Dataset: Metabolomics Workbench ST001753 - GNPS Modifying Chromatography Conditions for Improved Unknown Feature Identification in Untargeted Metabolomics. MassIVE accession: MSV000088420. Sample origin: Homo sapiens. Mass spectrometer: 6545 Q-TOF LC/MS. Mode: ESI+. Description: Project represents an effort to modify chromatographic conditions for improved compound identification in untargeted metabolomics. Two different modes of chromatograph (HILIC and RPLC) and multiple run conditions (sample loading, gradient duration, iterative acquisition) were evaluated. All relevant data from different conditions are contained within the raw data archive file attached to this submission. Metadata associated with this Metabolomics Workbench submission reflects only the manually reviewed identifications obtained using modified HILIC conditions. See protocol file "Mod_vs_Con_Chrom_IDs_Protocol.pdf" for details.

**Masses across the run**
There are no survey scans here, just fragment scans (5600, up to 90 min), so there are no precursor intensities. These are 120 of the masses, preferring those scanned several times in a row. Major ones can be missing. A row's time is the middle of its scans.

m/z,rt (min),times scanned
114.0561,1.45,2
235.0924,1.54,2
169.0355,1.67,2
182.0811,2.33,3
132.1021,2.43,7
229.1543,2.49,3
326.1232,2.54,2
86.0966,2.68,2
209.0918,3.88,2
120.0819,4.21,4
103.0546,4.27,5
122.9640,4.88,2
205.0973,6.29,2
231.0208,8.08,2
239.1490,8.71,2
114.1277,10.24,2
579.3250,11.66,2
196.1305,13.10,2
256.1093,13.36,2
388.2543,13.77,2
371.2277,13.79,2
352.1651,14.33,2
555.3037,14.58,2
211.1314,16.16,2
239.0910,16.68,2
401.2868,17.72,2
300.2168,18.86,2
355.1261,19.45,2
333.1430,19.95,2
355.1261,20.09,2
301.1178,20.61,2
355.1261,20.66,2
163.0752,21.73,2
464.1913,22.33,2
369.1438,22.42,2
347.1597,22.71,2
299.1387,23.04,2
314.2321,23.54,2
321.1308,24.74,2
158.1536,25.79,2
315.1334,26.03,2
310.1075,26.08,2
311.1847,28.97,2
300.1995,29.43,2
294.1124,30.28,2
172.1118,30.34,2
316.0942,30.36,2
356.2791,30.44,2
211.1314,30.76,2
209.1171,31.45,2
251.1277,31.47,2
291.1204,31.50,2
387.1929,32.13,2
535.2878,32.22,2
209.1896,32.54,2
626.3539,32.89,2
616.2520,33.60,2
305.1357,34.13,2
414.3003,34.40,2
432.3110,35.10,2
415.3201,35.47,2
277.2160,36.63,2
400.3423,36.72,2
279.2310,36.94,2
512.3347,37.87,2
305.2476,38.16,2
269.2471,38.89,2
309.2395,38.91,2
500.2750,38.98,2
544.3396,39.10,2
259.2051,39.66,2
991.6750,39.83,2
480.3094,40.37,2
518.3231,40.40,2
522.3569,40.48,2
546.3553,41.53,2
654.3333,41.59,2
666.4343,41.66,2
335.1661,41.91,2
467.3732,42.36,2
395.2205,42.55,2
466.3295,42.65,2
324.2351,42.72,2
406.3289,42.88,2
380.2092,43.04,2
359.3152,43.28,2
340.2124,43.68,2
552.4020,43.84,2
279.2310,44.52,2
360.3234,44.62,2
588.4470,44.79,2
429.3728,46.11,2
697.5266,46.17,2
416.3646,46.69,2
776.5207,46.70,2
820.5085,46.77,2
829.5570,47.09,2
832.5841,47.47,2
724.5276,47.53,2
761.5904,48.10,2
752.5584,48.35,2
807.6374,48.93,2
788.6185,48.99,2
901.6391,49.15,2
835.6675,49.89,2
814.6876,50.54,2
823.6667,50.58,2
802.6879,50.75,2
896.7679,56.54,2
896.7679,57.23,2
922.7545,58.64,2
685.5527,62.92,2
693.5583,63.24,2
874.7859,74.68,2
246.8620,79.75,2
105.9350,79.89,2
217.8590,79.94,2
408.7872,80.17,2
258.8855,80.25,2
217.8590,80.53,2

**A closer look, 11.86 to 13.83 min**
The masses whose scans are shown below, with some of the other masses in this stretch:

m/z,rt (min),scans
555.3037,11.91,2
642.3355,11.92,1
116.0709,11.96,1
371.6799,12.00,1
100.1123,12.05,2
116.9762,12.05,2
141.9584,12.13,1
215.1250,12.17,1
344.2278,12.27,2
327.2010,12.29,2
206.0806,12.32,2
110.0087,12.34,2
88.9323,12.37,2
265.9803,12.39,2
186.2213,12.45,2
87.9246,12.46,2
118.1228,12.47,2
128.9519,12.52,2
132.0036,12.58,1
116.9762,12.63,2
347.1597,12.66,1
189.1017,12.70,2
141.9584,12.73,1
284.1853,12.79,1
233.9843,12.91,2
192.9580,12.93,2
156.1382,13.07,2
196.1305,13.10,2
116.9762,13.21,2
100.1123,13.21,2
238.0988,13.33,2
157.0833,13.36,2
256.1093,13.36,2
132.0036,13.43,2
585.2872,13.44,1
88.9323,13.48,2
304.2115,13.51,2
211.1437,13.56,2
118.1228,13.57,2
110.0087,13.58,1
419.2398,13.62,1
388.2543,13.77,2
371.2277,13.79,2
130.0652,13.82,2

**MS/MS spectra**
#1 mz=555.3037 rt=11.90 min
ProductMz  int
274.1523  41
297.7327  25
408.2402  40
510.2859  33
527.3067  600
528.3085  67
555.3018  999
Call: Likely formula C27H38N8O5 ([M+H]+, ion C27H39N8O5+). Likely class: Carboxylic acids and derivatives.
Fragment ions: 408.2402 C23H30N5O2+; 510.2859 C26H36N7O4+ (loss of CH3NO); 527.3067 C26H39N8O4+ (loss of CO); 555.3018 C27H39N8O5+ (precursor)
Chance of each structure for C27H38N8O5 [M+H]+: N=C(N)NCCCC1NC(=O)C(Cc2ccccc2)NC(=O)CNC(=O)C2CCCN2C(=O)C2CCCN2C1=O (in silico) (7%); N=C(N)NCCCC1NC(=O)C2CCCN2C(=O)C(Cc2ccccc2)NC(=O)CNC(=O)C2CCCN2C1=O (in silico) (5%); N=C(N)NCCCC1NC(=O)C2CCCN2C(=O)CNC(=O)C2CCCN2C(=O)C(Cc2ccccc2)NC1=O (in silico) (3%); none of these (85%)

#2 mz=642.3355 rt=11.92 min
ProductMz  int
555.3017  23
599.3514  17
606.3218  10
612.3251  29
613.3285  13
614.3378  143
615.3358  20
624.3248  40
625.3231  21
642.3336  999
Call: Losses from the precursor: H2O to 624.3248, CO to 614.3378, CH2O to 612.3251.

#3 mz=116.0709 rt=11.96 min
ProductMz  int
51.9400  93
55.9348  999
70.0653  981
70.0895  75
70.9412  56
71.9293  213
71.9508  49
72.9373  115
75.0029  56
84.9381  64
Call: Ion formula C5H10NO2+; adduct and structure open. Some main peaks are unassigned, so the spectrum may be mixed.

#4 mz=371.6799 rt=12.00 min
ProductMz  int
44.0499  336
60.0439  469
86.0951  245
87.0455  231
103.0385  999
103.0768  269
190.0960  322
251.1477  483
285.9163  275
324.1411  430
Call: Small ions: 103.0385 C4H7O3+, 86.0951 C5H12N+, 60.0439 C2H6NO+, 44.0499 C2H6N+.

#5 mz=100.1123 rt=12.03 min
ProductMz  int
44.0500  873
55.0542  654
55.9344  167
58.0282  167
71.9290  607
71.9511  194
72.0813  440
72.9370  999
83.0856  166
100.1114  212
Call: Likely formula C6H13N ([M+H]+, ion C6H14N+).
Fragment ions: 44.0500 C2H6N+ (loss of C4H8); 55.0542 C4H7+ (loss of C2H7N); 72.0813 C4H10N+ (loss of C2H4); 83.0856 C6H11+ (loss of NH3); 100.1114 C6H14N+ (precursor)
Chance of each structure for C6H13N [M+H]+: CC1CCCCN1 (23%); 4-Methylpiperidine, CC1CCNCC1 (6%); Hexamethyleneimine, C1CCCNCC1 (5%); Cyclohexylamine, NC1CCCCC1 (5%); none of these (61%)

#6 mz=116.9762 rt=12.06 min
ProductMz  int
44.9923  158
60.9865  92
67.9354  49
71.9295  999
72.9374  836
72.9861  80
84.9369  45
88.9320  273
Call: Likely inorganic or metal-containing ion.

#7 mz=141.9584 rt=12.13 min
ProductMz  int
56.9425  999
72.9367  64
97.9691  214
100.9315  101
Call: Likely inorganic or metal-containing ion.

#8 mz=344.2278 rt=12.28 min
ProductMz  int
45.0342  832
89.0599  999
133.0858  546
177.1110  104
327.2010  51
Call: C14H30O8, seen as [M+NH4]+; assigned to heptaethylene glycol, OCCOCCOCCOCCOCCOCCOCCO. Likely class: Organooxygen compounds.
Fragment ions: 45.0342 C2H5O+; 89.0599 C4H9O2+; 133.0858 C6H13O3+; 177.1110 C8H17O4+; 327.2010 C14H31O8+ (loss of NH3)
Chance of each structure for C14H30O8 [M+NH4]+: heptaethylene glycol, OCCOCCOCCOCCOCCOCCOCCO (96%); none of these (4%)

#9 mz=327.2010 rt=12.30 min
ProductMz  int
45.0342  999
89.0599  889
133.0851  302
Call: Comes out with scan 8, and together they fit one molecule, C14H30O8, as [M+NH4]+ there and [M+H]+ here. C14H30O8, seen as [M+H]+; assigned to heptaethylene glycol, OCCOCCOCCOCCOCCOCCOCCO. Likely class: Organooxygen compounds.
Fragment ions: 45.0342 C2H5O+; 89.0599 C4H9O2+; 133.0851 C6H13O3+
Chance of each structure for C14H30O8 [M+H]+: heptaethylene glycol, OCCOCCOCCOCCOCCOCCOCCO (92%); none of these (8%)

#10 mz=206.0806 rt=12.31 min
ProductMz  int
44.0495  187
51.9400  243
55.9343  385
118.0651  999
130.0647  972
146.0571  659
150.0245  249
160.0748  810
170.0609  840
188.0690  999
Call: [M+H]+ of C11H11NO3. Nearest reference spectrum Indolelactic acid, O=C(O)C(O)Cc1c[nH]c2ccccc12; the fit is partial, so an isomer is as likely. Belongs to Organoheterocyclic compounds / Indoles and derivatives.
Fragment ions: 118.0651 C8H8N+ (loss of C3H4O3); 130.0647 C9H8N+ (loss of C2H4O3); 160.0748 C10H10NO+ (loss of CH2O2); 170.0609 C11H8NO+ (loss of 2 H2O); 188.0690 C11H10NO2+ (loss of H2O)

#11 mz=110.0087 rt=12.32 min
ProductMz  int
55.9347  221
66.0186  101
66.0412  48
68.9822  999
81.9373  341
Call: Likely inorganic or metal-containing ion.

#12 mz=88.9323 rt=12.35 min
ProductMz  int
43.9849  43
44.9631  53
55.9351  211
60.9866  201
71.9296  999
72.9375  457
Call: Likely inorganic or metal-containing ion.

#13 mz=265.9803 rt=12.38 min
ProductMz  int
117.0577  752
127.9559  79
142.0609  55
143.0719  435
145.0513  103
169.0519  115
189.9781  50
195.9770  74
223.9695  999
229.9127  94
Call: Likely formula C11H8BrNO2 ([M+H]+, ion C11H9BrNO2+).
Fragment ions: 195.9770 C8H7BrN+ (loss of C3H2O2); 223.9695 C9H7BrNO+ (loss of C2H2O)

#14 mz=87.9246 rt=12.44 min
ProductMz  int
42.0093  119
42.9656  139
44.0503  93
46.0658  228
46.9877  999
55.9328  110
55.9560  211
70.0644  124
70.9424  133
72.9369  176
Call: Likely inorganic or metal-containing ion.

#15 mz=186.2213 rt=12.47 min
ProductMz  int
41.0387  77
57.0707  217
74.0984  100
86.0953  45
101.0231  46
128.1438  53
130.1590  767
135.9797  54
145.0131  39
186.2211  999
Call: Tentative composition C12H28N+. This spectrum alone may not be enough to confirm it.
Fragment ions: 41.0387 C3H5+; 57.0707 C4H9+; 86.0953 C5H12N+; 128.1438 C8H18N+ (loss of C4H10); 130.1590 C8H20N+ (loss of C4H8); 186.2211 C12H28N+ (precursor)

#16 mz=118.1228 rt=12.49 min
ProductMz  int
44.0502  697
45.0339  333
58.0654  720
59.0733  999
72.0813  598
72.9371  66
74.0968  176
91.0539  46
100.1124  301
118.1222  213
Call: Likely N,N-Diethylethanolamine, CCN(CC)CCO (C6H15NO, [M+H]+). Likely class: Organonitrogen compounds.
Fragment ions: 44.0502 C2H6N+ (loss of C4H10O); 45.0339 C2H5O+ (loss of C4H11N); 58.0654 C3H8N+ (loss of C3H8O); 72.0813 C4H10N+ (loss of C2H6O); 74.0968 C4H12N+ (loss of C2H4O); 100.1124 C6H14N+ (loss of H2O); 118.1222 C6H16NO+ (precursor)
Chance of each structure for C6H15NO [M+H]+: N,N-Diethylethanolamine, CCN(CC)CCO (80%); none of these (20%)

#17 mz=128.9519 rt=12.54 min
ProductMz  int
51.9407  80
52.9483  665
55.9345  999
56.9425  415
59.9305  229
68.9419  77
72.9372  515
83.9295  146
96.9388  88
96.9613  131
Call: Likely inorganic or metal-containing ion.

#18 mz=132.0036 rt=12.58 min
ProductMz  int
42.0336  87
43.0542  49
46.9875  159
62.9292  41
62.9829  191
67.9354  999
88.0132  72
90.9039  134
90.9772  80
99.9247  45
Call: Likely inorganic or metal-containing ion.

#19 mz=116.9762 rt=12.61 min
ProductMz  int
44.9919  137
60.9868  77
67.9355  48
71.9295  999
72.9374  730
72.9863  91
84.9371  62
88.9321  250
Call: Likely inorganic or metal-containing ion.

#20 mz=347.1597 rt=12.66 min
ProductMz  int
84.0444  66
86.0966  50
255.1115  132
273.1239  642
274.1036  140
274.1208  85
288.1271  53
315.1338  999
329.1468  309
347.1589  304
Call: Ion formula C18H23N2O5+; adduct and structure open.
Fragment ions: 84.0444 C4H6NO+; 86.0966 C5H12N+; 255.1115 C15H15N2O2+ (loss of C3H8O3); 273.1239 C15H17N2O3+ (loss of C3H6O2); 315.1338 C17H19N2O4+ (loss of CH4O); 329.1468 C18H21N2O4+ (loss of H2O); 347.1589 C18H23N2O5+ (precursor)

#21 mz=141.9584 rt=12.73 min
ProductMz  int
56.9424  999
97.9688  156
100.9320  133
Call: Likely inorganic or metal-containing ion.

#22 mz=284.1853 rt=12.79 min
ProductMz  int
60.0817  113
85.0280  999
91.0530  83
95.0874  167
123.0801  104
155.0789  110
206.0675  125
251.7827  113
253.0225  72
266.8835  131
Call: Ion formula C15H26NO4+; adduct and structure open. Likely class: Fatty Acyls.
Fragment ions: 60.0817 C3H10N+; 85.0280 C4H5O2+; 91.0530 C7H7+; 123.0801 C8H11O+

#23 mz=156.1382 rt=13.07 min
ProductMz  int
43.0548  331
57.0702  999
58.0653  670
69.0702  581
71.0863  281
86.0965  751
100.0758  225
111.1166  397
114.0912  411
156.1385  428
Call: Likely formula C9H17NO ([M+H]+, ion C9H18NO+).
Fragment ions: 43.0548 C3H7+; 57.0702 C4H9+ (loss of C5H9NO); 58.0653 C3H8N+ (loss of C6H10O); 69.0702 C5H9+ (loss of C4H9NO); 71.0863 C5H11+ (loss of C4H7NO); 86.0965 C5H12N+ (loss of C4H6O); 100.0758 C5H10NO+ (loss of C4H8); 111.1166 C8H15+ (loss of CH3NO); 114.0912 C6H12NO+ (loss of C3H6); 156.1385 C9H18NO+ (precursor)

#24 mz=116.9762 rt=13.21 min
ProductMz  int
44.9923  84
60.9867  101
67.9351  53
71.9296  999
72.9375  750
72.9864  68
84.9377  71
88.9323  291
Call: Likely inorganic or metal-containing ion.

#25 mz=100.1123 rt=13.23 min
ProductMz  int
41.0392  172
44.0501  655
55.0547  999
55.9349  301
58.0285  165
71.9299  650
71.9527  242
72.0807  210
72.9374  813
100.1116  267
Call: Likely formula C6H13N ([M+H]+, ion C6H14N+).

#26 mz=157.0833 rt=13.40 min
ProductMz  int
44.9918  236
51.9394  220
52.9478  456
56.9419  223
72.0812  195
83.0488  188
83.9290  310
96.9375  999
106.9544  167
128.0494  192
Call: Likely inorganic or metal-containing ion.

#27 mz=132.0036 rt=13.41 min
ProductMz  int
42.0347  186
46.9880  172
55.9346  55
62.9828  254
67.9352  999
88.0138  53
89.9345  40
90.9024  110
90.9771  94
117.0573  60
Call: Likely inorganic or metal-containing ion.

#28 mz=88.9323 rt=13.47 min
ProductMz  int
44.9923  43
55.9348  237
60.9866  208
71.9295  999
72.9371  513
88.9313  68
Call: Likely inorganic or metal-containing ion.

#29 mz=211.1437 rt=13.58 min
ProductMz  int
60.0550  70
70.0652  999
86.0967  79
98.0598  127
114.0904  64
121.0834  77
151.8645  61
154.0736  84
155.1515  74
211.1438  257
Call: Tentatively Cyclo(proline-leucine), CC(C)CC1NC(=O)C2CCCN2C1=O or a related isomer (C11H18N2O2, [M+H]+). Likely class: Carboxylic acids and derivatives.
Fragment ions: 70.0652 C4H8N+; 86.0967 C5H12N+; 98.0598 C5H8NO+; 114.0904 C6H12NO+ (loss of C5H7NO); 211.1438 C11H19N2O2+ (precursor)

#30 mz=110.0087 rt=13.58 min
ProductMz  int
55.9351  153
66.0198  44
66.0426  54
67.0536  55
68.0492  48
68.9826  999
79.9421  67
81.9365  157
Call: Likely inorganic or metal-containing ion.

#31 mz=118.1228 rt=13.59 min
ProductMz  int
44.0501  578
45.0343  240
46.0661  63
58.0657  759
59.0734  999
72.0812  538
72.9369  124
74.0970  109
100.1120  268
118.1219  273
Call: Likely N,N-Diethylethanolamine, CCN(CC)CCO (C6H15NO, [M+H]+). Likely class: Organonitrogen compounds.
Fragment ions: 44.0501 C2H6N+ (loss of C4H10O); 45.0343 C2H5O+ (loss of C4H11N); 46.0661 C2H8N+ (loss of C4H8O); 58.0657 C3H8N+ (loss of C3H8O); 72.0812 C4H10N+ (loss of C2H6O); 74.0970 C4H12N+ (loss of C2H4O); 100.1120 C6H14N+ (loss of H2O); 118.1219 C6H16NO+ (precursor)
Chance of each structure for C6H15NO [M+H]+: N,N-Diethylethanolamine, CCN(CC)CCO (80%); none of these (20%)

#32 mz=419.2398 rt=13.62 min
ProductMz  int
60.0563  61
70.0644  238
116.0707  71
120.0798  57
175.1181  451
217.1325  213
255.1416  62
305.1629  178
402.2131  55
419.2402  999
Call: Tentatively prolylphenylalanylarginine, NC(N)=NCCCC(NC(=O)C(Cc1ccccc1)NC(=O)C1CCCN1)C(=O)O or a related isomer (C20H30N6O4, [M+H]+). Likely class: Polypeptides.
Fragment ions: 70.0644 C4H8N+; 116.0707 C5H10NO2+; 120.0798 C8H10N+; 175.1181 C6H15N4O2+; 217.1325 C13H17N2O+; 402.2131 C20H28N5O4+ (loss of NH3); 419.2402 C20H31N6O4+ (precursor)
Chance of each structure for C20H30N6O4 [M+H]+: prolylphenylalanylarginine, NC(N)=NCCCC(NC(=O)C(Cc1ccccc1)NC(=O)C1CCCN1)C(=O)O (42%); none of these (58%)

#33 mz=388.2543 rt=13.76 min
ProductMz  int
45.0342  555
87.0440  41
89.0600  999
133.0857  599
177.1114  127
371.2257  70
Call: [M+NH4]+ of C16H34O9; best candidate, uncertain: Octaethylene glycol, OCCOCCOCCOCCOCCOCCOCCOCCO. Likely class: Organooxygen compounds.
Fragment ions: 45.0342 C2H5O+; 87.0440 C4H7O2+; 89.0600 C4H9O2+; 133.0857 C6H13O3+; 177.1114 C8H17O4+; 371.2257 C16H35O9+ (loss of NH3)
Chance of each structure for C16H34O9 [M+NH4]+: Octaethylene glycol, OCCOCCOCCOCCOCCOCCOCCOCCO (70%); none of these (30%)

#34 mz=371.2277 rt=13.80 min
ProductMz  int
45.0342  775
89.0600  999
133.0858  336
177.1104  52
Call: Comes out with scan 33, and together they fit one molecule, C16H34O9, as [M+NH4]+ there and [M+H]+ here. Likely Octaethylene glycol, OCCOCCOCCOCCOCCOCCOCCOCCO (C16H34O9, [M+H]+). Likely class: Organooxygen compounds.
Fragment ions: 45.0342 C2H5O+; 89.0600 C4H9O2+; 133.0858 C6H13O3+
Chance of each structure for C16H34O9 [M+H]+: Octaethylene glycol, OCCOCCOCCOCCOCCOCCOCCOCCO (85%); none of these (15%)

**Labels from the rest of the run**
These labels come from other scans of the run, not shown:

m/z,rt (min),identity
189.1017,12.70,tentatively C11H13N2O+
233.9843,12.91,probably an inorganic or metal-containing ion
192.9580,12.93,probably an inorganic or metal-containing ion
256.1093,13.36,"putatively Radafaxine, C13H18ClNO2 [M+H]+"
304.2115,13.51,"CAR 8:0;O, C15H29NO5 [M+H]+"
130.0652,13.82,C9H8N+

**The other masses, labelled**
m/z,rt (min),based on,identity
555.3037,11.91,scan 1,probably C27H38N8O5 [M+H]+
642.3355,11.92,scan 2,unknown
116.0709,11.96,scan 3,probably C5H10NO2+ (the spectrum may be mixed)
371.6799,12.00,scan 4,unknown
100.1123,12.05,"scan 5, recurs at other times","probably C6H13N [M+H]+ (perhaps background, or a peak's tail)"
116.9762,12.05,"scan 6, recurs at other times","probably an inorganic or metal-containing ion (perhaps background, or a peak's tail)"
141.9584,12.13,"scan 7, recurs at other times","probably an inorganic or metal-containing ion (perhaps background, or a peak's tail)"
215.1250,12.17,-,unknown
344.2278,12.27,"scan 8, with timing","probably [M+NH4]+ of the molecule that gives 327.2010 (heptaethylene glycol), usually a lab contaminant"
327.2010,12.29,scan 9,"heptaethylene glycol, C14H30O8 [M+H]+, usually a lab contaminant"
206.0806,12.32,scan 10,"tentatively Indolelactic acid or an isomer, C11H11NO3 [M+H]+"
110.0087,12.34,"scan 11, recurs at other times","probably an inorganic or metal-containing ion (perhaps background, or a peak's tail)"
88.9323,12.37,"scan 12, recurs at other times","probably an inorganic or metal-containing ion (perhaps background, or a peak's tail)"
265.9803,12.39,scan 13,probably C11H8BrNO2 [M+H]+
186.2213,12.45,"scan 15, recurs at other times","tentatively C12H28N+ (perhaps background, or a peak's tail)"
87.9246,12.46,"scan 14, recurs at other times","probably an inorganic or metal-containing ion (perhaps background, or a peak's tail)"
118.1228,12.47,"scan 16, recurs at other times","likely N,N-Diethylethanolamine, C6H15NO [M+H]+, usually a lab contaminant (perhaps background, or a peak's tail)"
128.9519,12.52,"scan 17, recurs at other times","probably an inorganic or metal-containing ion (perhaps background, or a peak's tail)"
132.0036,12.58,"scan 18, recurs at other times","probably an inorganic or metal-containing ion (perhaps background, or a peak's tail)"
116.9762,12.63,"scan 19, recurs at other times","probably an inorganic or metal-containing ion (perhaps background, or a peak's tail)"
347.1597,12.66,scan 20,C18H23N2O5+
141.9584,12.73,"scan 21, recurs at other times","probably an inorganic or metal-containing ion (perhaps background, or a peak's tail)"
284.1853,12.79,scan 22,C15H26NO4+
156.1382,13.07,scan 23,probably C9H17NO [M+H]+
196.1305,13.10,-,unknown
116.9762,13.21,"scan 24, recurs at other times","probably an inorganic or metal-containing ion (perhaps background, or a peak's tail)"
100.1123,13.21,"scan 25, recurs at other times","probably C6H13N [M+H]+ (perhaps background, or a peak's tail)"
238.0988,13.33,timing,probably [M+H-H2O]+ of the molecule that gives 256.1093 (putatively Radafaxine)
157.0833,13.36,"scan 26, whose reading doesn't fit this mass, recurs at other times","unknown (perhaps background, or a peak's tail)"
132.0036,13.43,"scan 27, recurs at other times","probably an inorganic or metal-containing ion (perhaps background, or a peak's tail)"
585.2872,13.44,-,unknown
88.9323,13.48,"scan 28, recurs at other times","probably an inorganic or metal-containing ion (perhaps background, or a peak's tail)"
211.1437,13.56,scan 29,"tentatively Cyclo(proline-leucine) or an isomer, C11H18N2O2 [M+H]+"
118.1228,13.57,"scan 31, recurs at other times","likely N,N-Diethylethanolamine, C6H15NO [M+H]+, usually a lab contaminant (perhaps background, or a peak's tail)"
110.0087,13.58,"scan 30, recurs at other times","probably an inorganic or metal-containing ion (perhaps background, or a peak's tail)"
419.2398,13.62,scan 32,"tentatively prolylphenylalanylarginine or an isomer, C20H30N6O4 [M+H]+"
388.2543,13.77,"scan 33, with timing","probably [M+NH4]+ of the molecule that gives 371.2277 (likely Octaethylene glycol), usually a lab contaminant"
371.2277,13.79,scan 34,"likely Octaethylene glycol, C16H34O9 [M+H]+, usually a lab contaminant"

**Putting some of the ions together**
- At 12.29 min, 2 masses probably come from one molecule, heptaethylene glycol (C14H30O8), usually a lab contaminant: 327.2010 [M+H]+ and 344.2278 [M+NH4]+.
- At 13.36 min, 2 masses probably come from one molecule, putatively Radafaxine (C13H18ClNO2): 256.1093 [M+H]+ and 238.0988 [M+H-H2O]+.
- At 13.79 min, 2 masses probably come from one molecule, likely Octaethylene glycol (C16H34O9), usually a lab contaminant: 371.2277 [M+H]+ and 388.2543 [M+NH4]+.